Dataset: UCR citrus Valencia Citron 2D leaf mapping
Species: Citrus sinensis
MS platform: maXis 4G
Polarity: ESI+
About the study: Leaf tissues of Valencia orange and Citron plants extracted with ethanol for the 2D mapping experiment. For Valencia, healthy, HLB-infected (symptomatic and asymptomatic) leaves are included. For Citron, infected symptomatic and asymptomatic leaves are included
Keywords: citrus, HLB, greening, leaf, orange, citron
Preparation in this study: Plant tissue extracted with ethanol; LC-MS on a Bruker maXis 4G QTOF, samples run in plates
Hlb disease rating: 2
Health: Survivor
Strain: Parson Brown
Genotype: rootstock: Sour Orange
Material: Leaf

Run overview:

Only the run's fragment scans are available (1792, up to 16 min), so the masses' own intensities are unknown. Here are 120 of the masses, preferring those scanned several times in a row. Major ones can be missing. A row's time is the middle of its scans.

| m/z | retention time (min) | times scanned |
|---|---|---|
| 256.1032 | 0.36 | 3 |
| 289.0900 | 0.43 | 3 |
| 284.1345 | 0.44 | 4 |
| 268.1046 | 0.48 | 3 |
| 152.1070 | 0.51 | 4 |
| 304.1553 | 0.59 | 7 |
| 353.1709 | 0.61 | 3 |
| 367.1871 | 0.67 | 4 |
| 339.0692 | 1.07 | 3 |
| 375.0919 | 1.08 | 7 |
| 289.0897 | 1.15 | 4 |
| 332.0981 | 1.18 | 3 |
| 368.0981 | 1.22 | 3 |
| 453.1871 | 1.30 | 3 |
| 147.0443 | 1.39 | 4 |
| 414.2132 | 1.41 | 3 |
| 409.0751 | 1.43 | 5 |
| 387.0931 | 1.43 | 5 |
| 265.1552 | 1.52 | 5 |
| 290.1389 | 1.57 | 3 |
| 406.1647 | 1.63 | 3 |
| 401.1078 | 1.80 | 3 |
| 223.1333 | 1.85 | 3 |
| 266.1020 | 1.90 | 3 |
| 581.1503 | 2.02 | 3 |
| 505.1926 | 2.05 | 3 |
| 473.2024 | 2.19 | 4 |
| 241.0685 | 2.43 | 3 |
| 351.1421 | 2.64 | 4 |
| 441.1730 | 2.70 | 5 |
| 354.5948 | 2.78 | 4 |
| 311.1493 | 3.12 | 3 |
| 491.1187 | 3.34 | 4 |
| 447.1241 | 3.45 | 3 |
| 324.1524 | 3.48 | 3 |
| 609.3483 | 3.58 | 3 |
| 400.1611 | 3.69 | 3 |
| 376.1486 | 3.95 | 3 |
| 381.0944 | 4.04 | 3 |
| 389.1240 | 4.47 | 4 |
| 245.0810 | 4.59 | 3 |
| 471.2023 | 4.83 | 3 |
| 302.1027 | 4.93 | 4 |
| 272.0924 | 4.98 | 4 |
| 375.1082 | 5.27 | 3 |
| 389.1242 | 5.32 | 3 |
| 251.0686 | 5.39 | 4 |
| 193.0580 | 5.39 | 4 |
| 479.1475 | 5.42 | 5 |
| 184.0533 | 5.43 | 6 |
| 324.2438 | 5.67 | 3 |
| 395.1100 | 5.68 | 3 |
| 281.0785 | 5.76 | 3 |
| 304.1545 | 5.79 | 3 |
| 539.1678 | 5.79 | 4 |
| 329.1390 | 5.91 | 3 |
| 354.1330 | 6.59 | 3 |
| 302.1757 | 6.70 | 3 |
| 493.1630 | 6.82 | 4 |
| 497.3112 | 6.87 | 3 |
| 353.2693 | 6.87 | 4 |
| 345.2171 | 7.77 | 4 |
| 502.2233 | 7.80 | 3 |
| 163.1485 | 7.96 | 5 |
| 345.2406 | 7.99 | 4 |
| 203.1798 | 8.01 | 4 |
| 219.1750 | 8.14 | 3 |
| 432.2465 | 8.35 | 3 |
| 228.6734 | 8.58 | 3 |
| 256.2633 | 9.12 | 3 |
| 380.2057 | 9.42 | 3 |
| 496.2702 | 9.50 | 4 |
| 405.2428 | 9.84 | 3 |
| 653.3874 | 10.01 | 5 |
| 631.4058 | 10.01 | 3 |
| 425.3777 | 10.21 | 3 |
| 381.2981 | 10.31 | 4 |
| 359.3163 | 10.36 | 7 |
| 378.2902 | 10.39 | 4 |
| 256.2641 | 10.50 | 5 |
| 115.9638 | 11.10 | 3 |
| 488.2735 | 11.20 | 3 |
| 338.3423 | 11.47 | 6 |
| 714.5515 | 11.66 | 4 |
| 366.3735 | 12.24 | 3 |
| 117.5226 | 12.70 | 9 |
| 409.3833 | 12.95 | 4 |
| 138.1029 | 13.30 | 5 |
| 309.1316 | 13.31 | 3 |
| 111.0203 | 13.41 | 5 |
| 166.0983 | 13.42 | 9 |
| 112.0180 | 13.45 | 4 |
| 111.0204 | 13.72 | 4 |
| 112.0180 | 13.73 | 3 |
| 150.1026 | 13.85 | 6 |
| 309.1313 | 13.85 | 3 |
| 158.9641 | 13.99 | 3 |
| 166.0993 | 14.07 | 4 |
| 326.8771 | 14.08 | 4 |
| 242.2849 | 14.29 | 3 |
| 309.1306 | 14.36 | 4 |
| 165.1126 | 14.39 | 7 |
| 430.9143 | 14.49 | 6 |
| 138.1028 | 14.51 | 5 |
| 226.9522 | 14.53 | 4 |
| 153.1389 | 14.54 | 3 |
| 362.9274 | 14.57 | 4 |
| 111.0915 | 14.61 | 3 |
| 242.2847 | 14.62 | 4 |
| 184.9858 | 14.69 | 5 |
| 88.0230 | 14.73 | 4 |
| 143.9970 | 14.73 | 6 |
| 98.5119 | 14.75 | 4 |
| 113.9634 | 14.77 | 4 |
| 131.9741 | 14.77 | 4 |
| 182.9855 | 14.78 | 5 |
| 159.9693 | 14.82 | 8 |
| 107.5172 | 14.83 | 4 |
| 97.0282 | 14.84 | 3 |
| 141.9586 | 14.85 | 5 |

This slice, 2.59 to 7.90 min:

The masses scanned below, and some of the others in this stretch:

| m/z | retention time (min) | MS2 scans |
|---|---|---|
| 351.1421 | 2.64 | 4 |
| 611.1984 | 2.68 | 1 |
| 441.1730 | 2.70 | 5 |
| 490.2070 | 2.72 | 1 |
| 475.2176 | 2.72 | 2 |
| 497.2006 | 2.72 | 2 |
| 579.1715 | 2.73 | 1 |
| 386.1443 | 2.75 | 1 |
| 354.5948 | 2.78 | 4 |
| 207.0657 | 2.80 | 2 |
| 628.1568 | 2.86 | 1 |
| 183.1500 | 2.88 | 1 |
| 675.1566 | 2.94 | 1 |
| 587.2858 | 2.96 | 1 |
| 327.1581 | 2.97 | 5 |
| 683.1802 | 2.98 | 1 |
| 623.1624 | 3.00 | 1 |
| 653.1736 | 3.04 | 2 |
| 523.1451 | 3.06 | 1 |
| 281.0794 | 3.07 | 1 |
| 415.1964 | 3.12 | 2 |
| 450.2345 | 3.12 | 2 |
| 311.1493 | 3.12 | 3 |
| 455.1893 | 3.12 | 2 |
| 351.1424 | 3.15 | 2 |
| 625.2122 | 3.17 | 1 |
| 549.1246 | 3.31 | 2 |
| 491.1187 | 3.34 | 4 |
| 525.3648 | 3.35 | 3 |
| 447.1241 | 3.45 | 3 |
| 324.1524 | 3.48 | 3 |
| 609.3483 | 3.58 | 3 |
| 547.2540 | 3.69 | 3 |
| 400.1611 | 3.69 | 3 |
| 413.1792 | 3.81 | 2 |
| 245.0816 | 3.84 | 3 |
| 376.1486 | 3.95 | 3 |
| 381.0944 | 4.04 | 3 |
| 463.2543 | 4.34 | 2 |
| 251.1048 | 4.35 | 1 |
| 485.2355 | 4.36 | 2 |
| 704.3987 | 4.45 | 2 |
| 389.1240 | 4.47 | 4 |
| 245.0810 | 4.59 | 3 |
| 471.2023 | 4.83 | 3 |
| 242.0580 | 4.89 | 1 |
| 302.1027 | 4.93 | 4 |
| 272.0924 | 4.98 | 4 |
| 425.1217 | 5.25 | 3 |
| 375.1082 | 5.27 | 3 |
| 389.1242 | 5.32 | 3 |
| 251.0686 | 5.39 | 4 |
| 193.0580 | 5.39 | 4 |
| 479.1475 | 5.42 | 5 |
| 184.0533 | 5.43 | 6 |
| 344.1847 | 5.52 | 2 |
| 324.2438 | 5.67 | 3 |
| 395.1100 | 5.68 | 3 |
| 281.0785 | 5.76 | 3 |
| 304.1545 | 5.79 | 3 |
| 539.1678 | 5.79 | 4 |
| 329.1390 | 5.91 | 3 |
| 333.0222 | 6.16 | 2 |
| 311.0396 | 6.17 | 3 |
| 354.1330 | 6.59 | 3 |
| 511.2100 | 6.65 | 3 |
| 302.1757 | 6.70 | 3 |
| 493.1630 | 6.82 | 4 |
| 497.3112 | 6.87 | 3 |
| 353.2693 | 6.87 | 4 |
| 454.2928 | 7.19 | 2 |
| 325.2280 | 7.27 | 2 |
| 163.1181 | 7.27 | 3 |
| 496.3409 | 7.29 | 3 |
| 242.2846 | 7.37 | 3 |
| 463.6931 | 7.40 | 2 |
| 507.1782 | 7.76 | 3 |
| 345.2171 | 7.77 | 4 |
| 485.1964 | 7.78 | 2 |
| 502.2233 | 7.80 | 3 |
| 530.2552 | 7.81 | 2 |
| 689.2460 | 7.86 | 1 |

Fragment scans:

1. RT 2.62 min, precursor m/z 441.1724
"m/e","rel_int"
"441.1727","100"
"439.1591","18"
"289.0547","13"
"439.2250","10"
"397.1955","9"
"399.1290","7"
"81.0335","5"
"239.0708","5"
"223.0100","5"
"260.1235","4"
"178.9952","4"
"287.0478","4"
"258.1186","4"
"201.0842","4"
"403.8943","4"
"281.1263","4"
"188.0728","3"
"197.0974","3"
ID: Ion formula probably C19H30NaO10+. A better scan would help confirm this.

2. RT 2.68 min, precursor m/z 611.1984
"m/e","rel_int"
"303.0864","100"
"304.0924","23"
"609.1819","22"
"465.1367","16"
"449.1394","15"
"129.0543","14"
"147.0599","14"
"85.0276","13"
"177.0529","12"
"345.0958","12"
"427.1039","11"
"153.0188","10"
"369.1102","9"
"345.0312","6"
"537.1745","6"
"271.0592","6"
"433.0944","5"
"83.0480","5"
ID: Likely formula C28H34O15 ([M+H]+, ion C28H35O15+).
Fragment ions:
83.0480: C5H7O+
85.0276: C4H5O2+
129.0543: C6H9O3+
153.0188: C7H5O4+
177.0529: C10H9O3+
271.0592: C15H11O5+
303.0864: C16H15O6+
345.0312: C9H13O14+
345.0958: C18H17O7+
427.1039: C15H23O14+
433.0944: C17H21O13+
465.1367: C22H25O11+
Ranked candidates for C28H34O15 [M+H]+:
Neohesperidin, COc1ccc(C2CC(=O)c3c(O)cc(OC4OC(CO)C(O)C(O)C4OC4OC(C)C(O)C(O)C4O)cc3O2)cc1O (0.16)
Hesperidin, COc1ccc(C2CC(=O)c3c(O)cc(OC4OC(COC5OC(C)C(O)C(O)C5O)C(O)C(O)C4O)cc3O2)cc1O (0.07)
COc1cc(C2CC(=O)c3c(O)cc(OC4OC(CO)C(O)C(O)C4OC4OC(C)C(O)C(O)C4O)cc3O2)ccc1O (0.06)
COc1ccc(C=CC(=O)c2c(O)cc(OC3OC(CO)C(O)C(O)C3OC3OC(C)C(O)C(O)C3O)cc2O)cc1O (0.05)
COc1ccc(C2CC(=O)c3c(O)cc(OC4OC(C)C(O)C(O)C4OC4OC(CO)C(O)C(O)C4O)cc3O2)cc1O (0.03)
other (0.63)

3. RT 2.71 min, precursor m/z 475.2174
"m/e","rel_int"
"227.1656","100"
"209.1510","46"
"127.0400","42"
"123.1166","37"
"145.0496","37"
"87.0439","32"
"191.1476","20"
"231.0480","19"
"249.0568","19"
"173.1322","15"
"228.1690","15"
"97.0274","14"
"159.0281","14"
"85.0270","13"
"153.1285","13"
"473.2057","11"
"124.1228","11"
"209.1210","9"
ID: Likely formula C22H34O11 ([M+H]+, ion C22H35O11+).
Fragment ions:
85.0270: C4H5O2+
87.0439: C4H7O2+
97.0274: C5H5O2+
123.1166: C9H15+
127.0400: C6H7O3+
145.0496: C6H9O4+
153.1285: C10H17O+
159.0281: C6H7O5+
173.1322: C13H17+
227.1656: C13H23O3+
231.0480: C9H11O7+

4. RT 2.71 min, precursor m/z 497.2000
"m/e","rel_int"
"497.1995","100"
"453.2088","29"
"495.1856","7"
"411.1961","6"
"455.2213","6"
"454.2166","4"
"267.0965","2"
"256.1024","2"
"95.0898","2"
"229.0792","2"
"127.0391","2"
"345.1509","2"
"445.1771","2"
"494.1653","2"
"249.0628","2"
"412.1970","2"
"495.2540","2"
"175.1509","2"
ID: Elutes with scan 3, and together they fit one molecule, C22H34O11, as [M+H]+ there and [M+Na]+ here. The ion is then C22H34NaO11+.
Fragment ions:
127.0391: C6H7O3+
411.1961: C19H32NaO8+
453.2088: C21H34NaO9+
497.1995: C22H34NaO11+ precursor

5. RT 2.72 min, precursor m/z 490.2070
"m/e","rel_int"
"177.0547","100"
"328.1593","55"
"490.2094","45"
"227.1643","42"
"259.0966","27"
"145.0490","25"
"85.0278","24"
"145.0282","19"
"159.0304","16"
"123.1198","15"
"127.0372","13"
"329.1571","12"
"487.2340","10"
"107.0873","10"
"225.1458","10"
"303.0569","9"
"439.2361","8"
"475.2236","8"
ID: Ion formula probably C25H32NO9+.
Fragment ions:
85.0278: C4H5O2+
145.0282: C9H5O2+
145.0490: C6H9O4+
177.0547: C10H9O3+
227.1643: C13H23O3+
259.0966: C15H15O4+
329.1571: C16H25O7+
490.2094: C25H32NO9+ precursor

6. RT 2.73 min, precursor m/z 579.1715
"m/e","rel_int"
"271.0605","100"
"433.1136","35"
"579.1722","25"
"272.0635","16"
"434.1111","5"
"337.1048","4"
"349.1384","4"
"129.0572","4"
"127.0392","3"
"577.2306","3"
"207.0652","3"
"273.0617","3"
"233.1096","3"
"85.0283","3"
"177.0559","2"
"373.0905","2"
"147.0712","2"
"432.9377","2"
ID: Tentatively Isorhoifolin, CC1OC(OCC2OC(Oc3cc(O)c4c(=O)cc(-c5ccc(O)cc5)oc4c3)C(O)C(O)C2O)C(O)C(O)C1O or a related isomer (C27H30O14, [M+H]+).
Fragment ions:
271.0605: C15H11O5+
337.1048: C20H17O5+
433.1136: C21H21O10+
579.1722: C27H31O14+ precursor

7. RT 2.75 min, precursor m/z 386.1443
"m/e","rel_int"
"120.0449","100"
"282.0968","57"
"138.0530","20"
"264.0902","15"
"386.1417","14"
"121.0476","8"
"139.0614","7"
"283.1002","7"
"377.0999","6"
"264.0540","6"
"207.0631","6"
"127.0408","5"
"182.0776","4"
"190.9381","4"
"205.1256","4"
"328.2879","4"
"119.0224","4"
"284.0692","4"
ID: Likely formula C17H23NO9 ([M+H]+, ion C17H24NO9+). Class: Benzene and substituted derivatives.
Fragment ions:
120.0449: C7H6NO+
139.0614: C4H11O5+
207.0631: C11H11O4+
282.0968: C13H16NO6+
386.1417: C17H24NO9+ precursor

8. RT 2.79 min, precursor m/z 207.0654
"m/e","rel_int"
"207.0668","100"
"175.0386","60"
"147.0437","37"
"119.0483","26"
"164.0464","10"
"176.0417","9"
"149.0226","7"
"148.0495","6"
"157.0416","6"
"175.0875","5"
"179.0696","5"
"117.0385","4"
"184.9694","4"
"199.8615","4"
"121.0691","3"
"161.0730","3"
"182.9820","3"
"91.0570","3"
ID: [M+H-H2O]+ of C11H12O5; best candidate, uncertain: Sinapic acid, COc1cc(C=CC(=O)O)cc(OC)c1O. A better scan would help confirm this.
Fragment ions:
119.0483: C8H7O+
147.0437: C9H7O2+
149.0226: C8H5O3+
175.0386: C10H7O3+
179.0696: C10H11O3+
207.0668: C11H11O4+ precursor
Ranked candidates for C11H12O5 [M+H-H2O]+:
Sinapic acid, COc1cc(C=CC(=O)O)cc(OC)c1O (0.61)
other (0.39)

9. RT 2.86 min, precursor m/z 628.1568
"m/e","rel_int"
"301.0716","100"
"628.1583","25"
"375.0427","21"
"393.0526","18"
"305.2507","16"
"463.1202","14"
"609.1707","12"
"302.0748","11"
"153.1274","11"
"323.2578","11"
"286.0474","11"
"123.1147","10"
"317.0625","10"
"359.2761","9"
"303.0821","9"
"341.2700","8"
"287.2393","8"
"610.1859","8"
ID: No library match. Formula: undetermined.

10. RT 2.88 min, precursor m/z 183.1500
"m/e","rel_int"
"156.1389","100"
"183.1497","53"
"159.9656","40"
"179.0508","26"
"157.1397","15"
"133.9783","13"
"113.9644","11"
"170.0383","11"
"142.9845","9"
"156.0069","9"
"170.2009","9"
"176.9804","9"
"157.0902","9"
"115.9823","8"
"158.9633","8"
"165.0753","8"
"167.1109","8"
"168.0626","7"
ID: Ion formula C10H19N2O+; adduct and structure open. A better scan would help confirm this.

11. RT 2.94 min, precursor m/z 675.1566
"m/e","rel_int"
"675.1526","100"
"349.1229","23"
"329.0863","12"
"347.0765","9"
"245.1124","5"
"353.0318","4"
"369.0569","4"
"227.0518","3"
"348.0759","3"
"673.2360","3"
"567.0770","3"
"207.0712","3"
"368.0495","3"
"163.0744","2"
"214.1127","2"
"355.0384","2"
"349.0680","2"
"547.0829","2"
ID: Ion formula probably C29H32NaO17+.
Fragment ions:
163.0744: C10H11O2+
227.0518: C8H12NaO6+
245.1124: C13H18NaO3+
675.1526: C29H32NaO17+ precursor

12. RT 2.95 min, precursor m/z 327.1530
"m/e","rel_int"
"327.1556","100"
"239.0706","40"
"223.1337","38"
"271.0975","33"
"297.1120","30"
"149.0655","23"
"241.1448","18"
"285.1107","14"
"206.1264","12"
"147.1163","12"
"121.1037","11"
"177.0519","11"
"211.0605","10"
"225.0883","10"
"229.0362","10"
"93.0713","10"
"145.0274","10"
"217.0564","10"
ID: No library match. Formula: undetermined.

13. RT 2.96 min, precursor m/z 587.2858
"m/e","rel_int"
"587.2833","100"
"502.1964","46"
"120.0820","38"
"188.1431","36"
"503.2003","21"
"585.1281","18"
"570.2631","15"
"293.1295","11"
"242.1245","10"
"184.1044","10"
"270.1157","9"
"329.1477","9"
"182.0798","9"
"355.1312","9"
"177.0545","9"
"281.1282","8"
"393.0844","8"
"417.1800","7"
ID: Likely formula C33H38N4O6 ([M+H]+, ion C33H39N4O6+). A better scan would help confirm this.
Fragment ions:
120.0820: C8H10N+
177.0545: C10H9O3+
188.1431: C13H18N+
281.1282: C17H17N2O2+
393.0844: C19H13N4O6+
502.1964: C28H28N3O6+
570.2631: C33H36N3O6+
587.2833: C33H39N4O6+ precursor

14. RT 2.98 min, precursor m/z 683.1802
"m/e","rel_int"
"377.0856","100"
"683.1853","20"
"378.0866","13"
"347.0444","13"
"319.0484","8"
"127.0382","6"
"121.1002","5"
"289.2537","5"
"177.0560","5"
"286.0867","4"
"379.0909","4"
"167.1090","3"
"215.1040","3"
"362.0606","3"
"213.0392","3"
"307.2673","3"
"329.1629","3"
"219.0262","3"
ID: Likely formula C30H34O18 ([M+H]+, ion C30H35O18+).
Fragment ions:
121.1002: C9H13+
127.0382: C6H7O3+
177.0560: C10H9O3+
319.0484: C8H15O13+
347.0444: C9H15O14+
377.0856: C18H17O9+
683.1853: C30H35O18+ precursor

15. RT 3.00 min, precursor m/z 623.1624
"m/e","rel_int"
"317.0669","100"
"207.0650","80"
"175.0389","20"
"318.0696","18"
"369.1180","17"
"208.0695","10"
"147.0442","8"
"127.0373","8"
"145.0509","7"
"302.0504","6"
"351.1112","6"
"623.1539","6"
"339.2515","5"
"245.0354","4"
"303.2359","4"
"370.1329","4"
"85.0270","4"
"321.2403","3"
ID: Tentatively COc1cc(-c2oc3cc(O)cc(O)c3c(=O)c2OC2OC(COC(=O)CC(C)(O)CC(=O)O)C(O)C(O)C2O)ccc1O or a related isomer (C28H30O16, [M+H]+).
Fragment ions:
145.0509: C6H9O4+
147.0442: C9H7O2+
175.0389: C10H7O3+
207.0650: C11H11O4+
317.0669: C16H13O7+
369.1180: C17H21O9+
623.1539: C28H31O16+ precursor
Ranked candidates for C28H30O16 [M+H]+:
COc1cc(-c2oc3cc(O)cc(O)c3c(=O)c2OC2OC(COC(=O)CC(C)(O)CC(=O)O)C(O)C(O)C2O)ccc1O (0.23)
other (0.77)

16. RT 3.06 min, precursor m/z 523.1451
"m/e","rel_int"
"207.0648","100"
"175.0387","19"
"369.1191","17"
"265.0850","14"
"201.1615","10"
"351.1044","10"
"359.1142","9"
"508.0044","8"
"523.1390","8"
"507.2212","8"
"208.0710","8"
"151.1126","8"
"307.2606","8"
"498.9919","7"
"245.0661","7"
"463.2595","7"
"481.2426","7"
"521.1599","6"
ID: Ion formula probably C24H27O13+.
Fragment ions:
151.1126: C10H15O+
175.0387: C10H7O3+
207.0648: C11H11O4+
245.0661: C10H13O7+
265.0850: C17H13O3+
351.1044: C17H19O8+
359.1142: C19H19O7+
369.1191: C17H21O9+
523.1390: C24H27O13+ precursor

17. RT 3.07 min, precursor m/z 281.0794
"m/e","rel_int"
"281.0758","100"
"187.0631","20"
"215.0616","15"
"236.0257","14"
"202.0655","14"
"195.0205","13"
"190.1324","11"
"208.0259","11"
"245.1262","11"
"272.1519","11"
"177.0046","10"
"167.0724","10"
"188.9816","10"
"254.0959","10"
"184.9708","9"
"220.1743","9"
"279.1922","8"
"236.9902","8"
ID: Ion formula C15H14NaO4+; adduct and structure open. Another ion of the same compound would help confirm this.

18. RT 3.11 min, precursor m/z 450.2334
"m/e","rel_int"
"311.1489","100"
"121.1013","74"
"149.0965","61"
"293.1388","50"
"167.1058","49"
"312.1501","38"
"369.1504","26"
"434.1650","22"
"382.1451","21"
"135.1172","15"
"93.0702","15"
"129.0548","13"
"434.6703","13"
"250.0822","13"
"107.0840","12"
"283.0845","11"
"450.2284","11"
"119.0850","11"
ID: Likely formula C20H32O10 ([M+NH4]+, ion C20H36NO10+). Some main peaks are unassigned, so the spectrum may be mixed.

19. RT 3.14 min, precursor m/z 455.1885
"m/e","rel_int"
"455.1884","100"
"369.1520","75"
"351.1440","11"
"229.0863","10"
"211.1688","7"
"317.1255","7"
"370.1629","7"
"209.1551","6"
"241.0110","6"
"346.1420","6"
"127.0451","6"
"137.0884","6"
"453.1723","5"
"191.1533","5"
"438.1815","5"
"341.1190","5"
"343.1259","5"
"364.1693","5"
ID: Appears at about the same time as scan 18, and the two masses fit one molecule, C20H32O10, as [M+NH4]+ there and [M+Na]+ here. So this ion is probably C20H32NaO10+.
Fragment ions:
209.1551: C13H21O2+
211.1688: C13H23O2+
229.0863: C14H13O3+
317.1255: C14H21O8+
341.1190: C14H22NaO8+
455.1884: C20H32NaO10+ precursor

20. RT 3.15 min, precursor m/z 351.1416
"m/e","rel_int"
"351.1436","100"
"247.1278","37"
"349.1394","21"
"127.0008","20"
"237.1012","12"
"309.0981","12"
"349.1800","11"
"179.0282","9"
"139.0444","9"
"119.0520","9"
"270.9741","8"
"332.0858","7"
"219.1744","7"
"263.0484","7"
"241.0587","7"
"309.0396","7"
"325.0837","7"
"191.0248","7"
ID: Ion formula probably C16H24NaO7+.

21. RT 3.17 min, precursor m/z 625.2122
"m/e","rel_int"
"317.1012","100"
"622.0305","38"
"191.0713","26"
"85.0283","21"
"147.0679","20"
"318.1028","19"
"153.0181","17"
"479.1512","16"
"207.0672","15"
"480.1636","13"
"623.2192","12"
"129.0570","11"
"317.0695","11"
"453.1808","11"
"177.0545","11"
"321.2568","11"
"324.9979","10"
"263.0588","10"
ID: [M+H]+ of C29H36O15; probably Methyl hesperidin, COc1ccc(C2CC(=O)c3c(O)cc(OC4OC(COC5OC(C)C(O)C(O)C5O)C(O)C(O)C4O)cc3O2)cc1OC or a near isomer.
Fragment ions:
85.0283: C4H5O2+
153.0181: C7H5O4+
177.0545: C10H9O3+
191.0713: C11H11O3+
263.0588: C6H15O11+
317.0695: C9H17O12+
317.1012: C17H17O6+
479.1512: C23H27O11+
Ranked candidates for C29H36O15 [M+H]+:
Methyl hesperidin, COc1ccc(C2CC(=O)c3c(O)cc(OC4OC(COC5OC(C)C(O)C(O)C5O)C(O)C(O)C4O)cc3O2)cc1OC (0.10)
COc1ccc(C2CC(=O)c3c(O)cc(OC4OC(CO)C(O)C(O)C4OC4OC(C)C(O)C(O)C4O)cc3O2)cc1OC (in silico) (0.04)
Hesperidin methylchalcone, COc1ccc(C=CC(=O)c2c(O)cc(OC3OC(COC4OC(C)C(O)C(O)C4O)C(O)C(O)C3O)cc2OC)cc1O (0.04)
other (0.82)

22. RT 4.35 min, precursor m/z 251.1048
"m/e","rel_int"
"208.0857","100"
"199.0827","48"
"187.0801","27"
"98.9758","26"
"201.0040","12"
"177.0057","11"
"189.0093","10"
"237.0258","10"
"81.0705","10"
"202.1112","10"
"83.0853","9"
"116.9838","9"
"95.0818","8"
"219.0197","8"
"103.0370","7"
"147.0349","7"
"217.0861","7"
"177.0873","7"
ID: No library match. Formula: undetermined. Fragments with one fitting formula: 83.0853 C6H11+, 81.0705 C6H9+.

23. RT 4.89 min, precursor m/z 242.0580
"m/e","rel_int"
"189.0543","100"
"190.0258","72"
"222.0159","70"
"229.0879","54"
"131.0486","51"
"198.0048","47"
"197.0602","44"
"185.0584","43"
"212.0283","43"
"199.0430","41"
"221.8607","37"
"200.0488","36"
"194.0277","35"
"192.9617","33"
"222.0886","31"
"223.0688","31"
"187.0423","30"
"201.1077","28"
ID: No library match. Formula: undetermined. Mass differences fit C2H2O to 200.0488.

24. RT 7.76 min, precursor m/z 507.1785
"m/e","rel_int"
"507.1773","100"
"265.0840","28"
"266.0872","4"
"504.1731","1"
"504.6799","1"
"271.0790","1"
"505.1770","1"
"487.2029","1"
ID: Ion formula probably C30H28NaO6+. A better scan would help confirm this.

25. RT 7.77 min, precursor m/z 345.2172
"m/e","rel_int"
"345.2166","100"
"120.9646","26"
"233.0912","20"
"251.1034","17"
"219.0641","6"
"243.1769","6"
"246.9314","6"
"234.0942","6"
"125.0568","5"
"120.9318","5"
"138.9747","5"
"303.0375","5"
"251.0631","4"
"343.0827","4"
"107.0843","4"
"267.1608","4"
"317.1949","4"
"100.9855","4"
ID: Ion formula C16H35NaO4P+; adduct and structure open. A better scan would help confirm this.

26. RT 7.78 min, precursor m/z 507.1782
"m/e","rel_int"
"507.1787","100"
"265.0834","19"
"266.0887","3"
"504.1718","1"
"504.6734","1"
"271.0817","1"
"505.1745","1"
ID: Ion formula probably C30H28NaO6+. A better scan would help confirm this.

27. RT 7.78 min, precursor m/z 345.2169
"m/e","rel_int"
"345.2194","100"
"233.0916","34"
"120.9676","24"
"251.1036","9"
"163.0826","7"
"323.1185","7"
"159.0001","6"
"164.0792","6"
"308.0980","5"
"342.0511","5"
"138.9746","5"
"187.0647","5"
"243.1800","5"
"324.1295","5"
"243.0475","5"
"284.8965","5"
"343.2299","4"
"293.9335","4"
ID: Ion formula C16H35NaO4P+; adduct and structure open. A better scan would help confirm this.

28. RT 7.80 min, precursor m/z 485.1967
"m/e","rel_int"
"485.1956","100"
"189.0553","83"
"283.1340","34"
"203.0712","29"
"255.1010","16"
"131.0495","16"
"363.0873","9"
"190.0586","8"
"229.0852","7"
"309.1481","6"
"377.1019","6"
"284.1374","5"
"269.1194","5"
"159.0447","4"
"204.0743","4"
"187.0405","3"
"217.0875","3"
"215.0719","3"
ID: Likely formula C30H28O6 ([M+H]+, ion C30H29O6+).
Fragment ions:
131.0495: C9H7O+
159.0447: C10H7O2+
187.0405: C11H7O3+
189.0553: C11H9O3+
203.0712: C12H11O3+
217.0875: C13H13O3+
229.0852: C14H13O3+
255.1010: C16H15O3+
269.1194: C17H17O3+
283.1340: C18H19O3+
309.1481: C20H21O3+
363.0873: C21H15O6+
377.1019: C22H17O6+
485.1956: C30H29O6+ precursor

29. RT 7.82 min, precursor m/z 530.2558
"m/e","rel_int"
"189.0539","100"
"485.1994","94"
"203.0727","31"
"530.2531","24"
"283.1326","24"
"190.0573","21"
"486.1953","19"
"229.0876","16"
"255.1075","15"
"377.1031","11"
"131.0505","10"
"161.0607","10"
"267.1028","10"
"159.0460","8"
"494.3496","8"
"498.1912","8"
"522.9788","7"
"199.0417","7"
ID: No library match. Candidate ion formulas, none certain: C29H40NO6S+, score 0.09. Mass differences fit C2H7N to 485.1994.

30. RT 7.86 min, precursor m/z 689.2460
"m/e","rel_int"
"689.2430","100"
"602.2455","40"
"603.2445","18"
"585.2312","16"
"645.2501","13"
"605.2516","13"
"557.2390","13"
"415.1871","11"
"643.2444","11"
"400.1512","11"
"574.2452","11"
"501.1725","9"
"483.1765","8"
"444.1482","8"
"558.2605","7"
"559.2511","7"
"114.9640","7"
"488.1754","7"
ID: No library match. Candidate ion formulas, none certain: C38H38N2NaO9+, score 0.43. Mass differences fit CH2O2 to 643.2444, C3H2O3 to 603.2445.

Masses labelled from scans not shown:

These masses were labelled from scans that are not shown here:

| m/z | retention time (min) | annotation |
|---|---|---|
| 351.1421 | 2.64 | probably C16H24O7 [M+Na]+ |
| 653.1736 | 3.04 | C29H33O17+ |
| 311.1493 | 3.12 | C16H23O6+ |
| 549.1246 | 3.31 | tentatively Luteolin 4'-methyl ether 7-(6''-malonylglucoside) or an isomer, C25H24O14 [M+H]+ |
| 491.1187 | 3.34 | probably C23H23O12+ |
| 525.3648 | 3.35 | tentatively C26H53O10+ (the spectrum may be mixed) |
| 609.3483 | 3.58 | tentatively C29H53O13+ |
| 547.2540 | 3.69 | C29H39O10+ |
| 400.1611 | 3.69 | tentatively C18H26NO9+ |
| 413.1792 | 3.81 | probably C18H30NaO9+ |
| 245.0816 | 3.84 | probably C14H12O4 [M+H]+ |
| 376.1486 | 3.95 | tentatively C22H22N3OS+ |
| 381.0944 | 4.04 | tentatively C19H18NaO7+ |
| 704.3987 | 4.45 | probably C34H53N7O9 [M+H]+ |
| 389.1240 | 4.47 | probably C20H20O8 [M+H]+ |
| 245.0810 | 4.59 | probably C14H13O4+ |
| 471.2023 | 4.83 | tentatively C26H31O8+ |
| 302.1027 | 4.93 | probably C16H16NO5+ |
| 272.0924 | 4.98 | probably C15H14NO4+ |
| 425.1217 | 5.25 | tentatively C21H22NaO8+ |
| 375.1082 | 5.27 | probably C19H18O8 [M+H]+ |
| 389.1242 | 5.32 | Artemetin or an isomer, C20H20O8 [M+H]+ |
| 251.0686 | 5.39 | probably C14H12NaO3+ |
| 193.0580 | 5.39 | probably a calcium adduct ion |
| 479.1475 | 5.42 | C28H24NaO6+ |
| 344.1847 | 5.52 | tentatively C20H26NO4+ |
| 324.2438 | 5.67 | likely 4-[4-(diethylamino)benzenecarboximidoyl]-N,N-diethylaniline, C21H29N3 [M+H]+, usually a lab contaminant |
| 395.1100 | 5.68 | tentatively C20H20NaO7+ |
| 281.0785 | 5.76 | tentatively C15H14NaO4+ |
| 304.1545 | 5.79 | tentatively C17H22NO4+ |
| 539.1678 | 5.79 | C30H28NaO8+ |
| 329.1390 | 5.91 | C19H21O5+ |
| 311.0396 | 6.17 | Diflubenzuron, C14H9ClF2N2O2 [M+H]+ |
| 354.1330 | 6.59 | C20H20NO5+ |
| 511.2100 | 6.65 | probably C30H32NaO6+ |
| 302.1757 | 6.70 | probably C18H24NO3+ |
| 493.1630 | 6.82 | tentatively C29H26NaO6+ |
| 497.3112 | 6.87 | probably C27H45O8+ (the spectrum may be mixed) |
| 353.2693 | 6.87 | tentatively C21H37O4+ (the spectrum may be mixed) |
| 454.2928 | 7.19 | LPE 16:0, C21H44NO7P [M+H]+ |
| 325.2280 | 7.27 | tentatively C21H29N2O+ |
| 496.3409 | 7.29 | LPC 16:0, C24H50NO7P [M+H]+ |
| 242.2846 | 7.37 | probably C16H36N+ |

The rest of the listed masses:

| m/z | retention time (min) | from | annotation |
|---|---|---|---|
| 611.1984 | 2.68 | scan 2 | probably C28H34O15 [M+H]+ |
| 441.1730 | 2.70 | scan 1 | tentatively C19H30NaO10+ |
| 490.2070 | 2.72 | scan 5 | tentatively C25H32NO9+ |
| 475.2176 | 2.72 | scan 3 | probably C22H34O11 [M+H]+ |
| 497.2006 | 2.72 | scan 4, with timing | probably [M+Na]+ of the molecule that gives 475.2176 (C22H34O11) |
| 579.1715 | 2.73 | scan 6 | tentatively Isorhoifolin or an isomer, C27H30O14 [M+H]+ |
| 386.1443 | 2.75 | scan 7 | probably C17H23NO9 [M+H]+ |
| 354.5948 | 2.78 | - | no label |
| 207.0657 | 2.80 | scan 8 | tentatively Sinapic acid, C11H12O5 [M+H-H2O]+ |
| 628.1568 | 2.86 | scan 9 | no label |
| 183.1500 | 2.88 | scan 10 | probably C10H19N2O+ |
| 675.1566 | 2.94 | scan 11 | tentatively C29H32NaO17+ |
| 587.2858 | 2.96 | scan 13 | probably C33H38N4O6 [M+H]+ |
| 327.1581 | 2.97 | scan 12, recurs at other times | no label (perhaps background, or a peak's tail) |
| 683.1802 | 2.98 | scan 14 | probably C30H34O18 [M+H]+ |
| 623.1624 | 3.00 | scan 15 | tentatively COc1cc(-c2oc3cc(O)cc(O)c3c(=O)c2OC2OC(COC(=O)CC(C)(O)CC(=O)O)C(O)C(O)C2O)ccc1O or an isomer, C28H30O16 [M+H]+ |
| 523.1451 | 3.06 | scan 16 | tentatively C24H27O13+ |
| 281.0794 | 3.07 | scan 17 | probably C15H14NaO4+ |
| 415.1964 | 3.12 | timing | probably [M+H-H2O]+ of the molecule that gives 450.2345 (C20H32O10) |
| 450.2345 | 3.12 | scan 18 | probably C20H32O10 [M+NH4]+ (the spectrum may be mixed) |
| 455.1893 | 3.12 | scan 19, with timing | probably [M+Na]+ of the molecule that gives 450.2345 (C20H32O10) |
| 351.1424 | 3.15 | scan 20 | tentatively C16H24NaO7+ |
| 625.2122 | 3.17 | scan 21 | likely Methyl hesperidin or an isomer, C29H36O15 [M+H]+ |
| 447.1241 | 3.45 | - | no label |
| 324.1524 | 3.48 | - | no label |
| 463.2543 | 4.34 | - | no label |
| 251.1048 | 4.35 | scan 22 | no label |
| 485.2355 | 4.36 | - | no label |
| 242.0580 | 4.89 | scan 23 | no label |
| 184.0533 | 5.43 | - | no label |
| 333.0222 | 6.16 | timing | probably [M+Na]+ of the molecule that gives 311.0396 (Diflubenzuron) |
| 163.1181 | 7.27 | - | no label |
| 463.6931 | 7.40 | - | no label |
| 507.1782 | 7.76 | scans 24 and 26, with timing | probably [M+Na]+ of the molecule that gives 485.1964 (C30H28O6) |
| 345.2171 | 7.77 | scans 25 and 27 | probably C16H35NaO4P+ |
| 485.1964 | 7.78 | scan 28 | probably C30H28O6 [M+H]+ |
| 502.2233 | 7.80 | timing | probably [M+NH4]+ of the molecule that gives 485.1964 (C30H28O6) |
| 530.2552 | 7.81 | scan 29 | no label |
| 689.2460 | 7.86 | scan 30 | no label |

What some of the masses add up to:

- At 2.72 min, 2 masses probably come from one molecule, C22H34O11: 475.2176 [M+H]+ and 497.2006 [M+Na]+.
- At 3.12 min, 3 masses probably come from one molecule, C20H32O10: 450.2345 [M+NH4]+, 455.1893 [M+Na]+ and 415.1964 [M+H-H2O]+.
- At 6.17 min, 2 masses probably come from one molecule, Diflubenzuron (C14H9ClF2N2O2): 311.0396 [M+H]+ and 333.0222 [M+Na]+.
- At 7.78 min, 3 masses probably come from one molecule, C30H28O6: 485.1964 [M+H]+, 507.1782 [M+Na]+ and 502.2233 [M+NH4]+.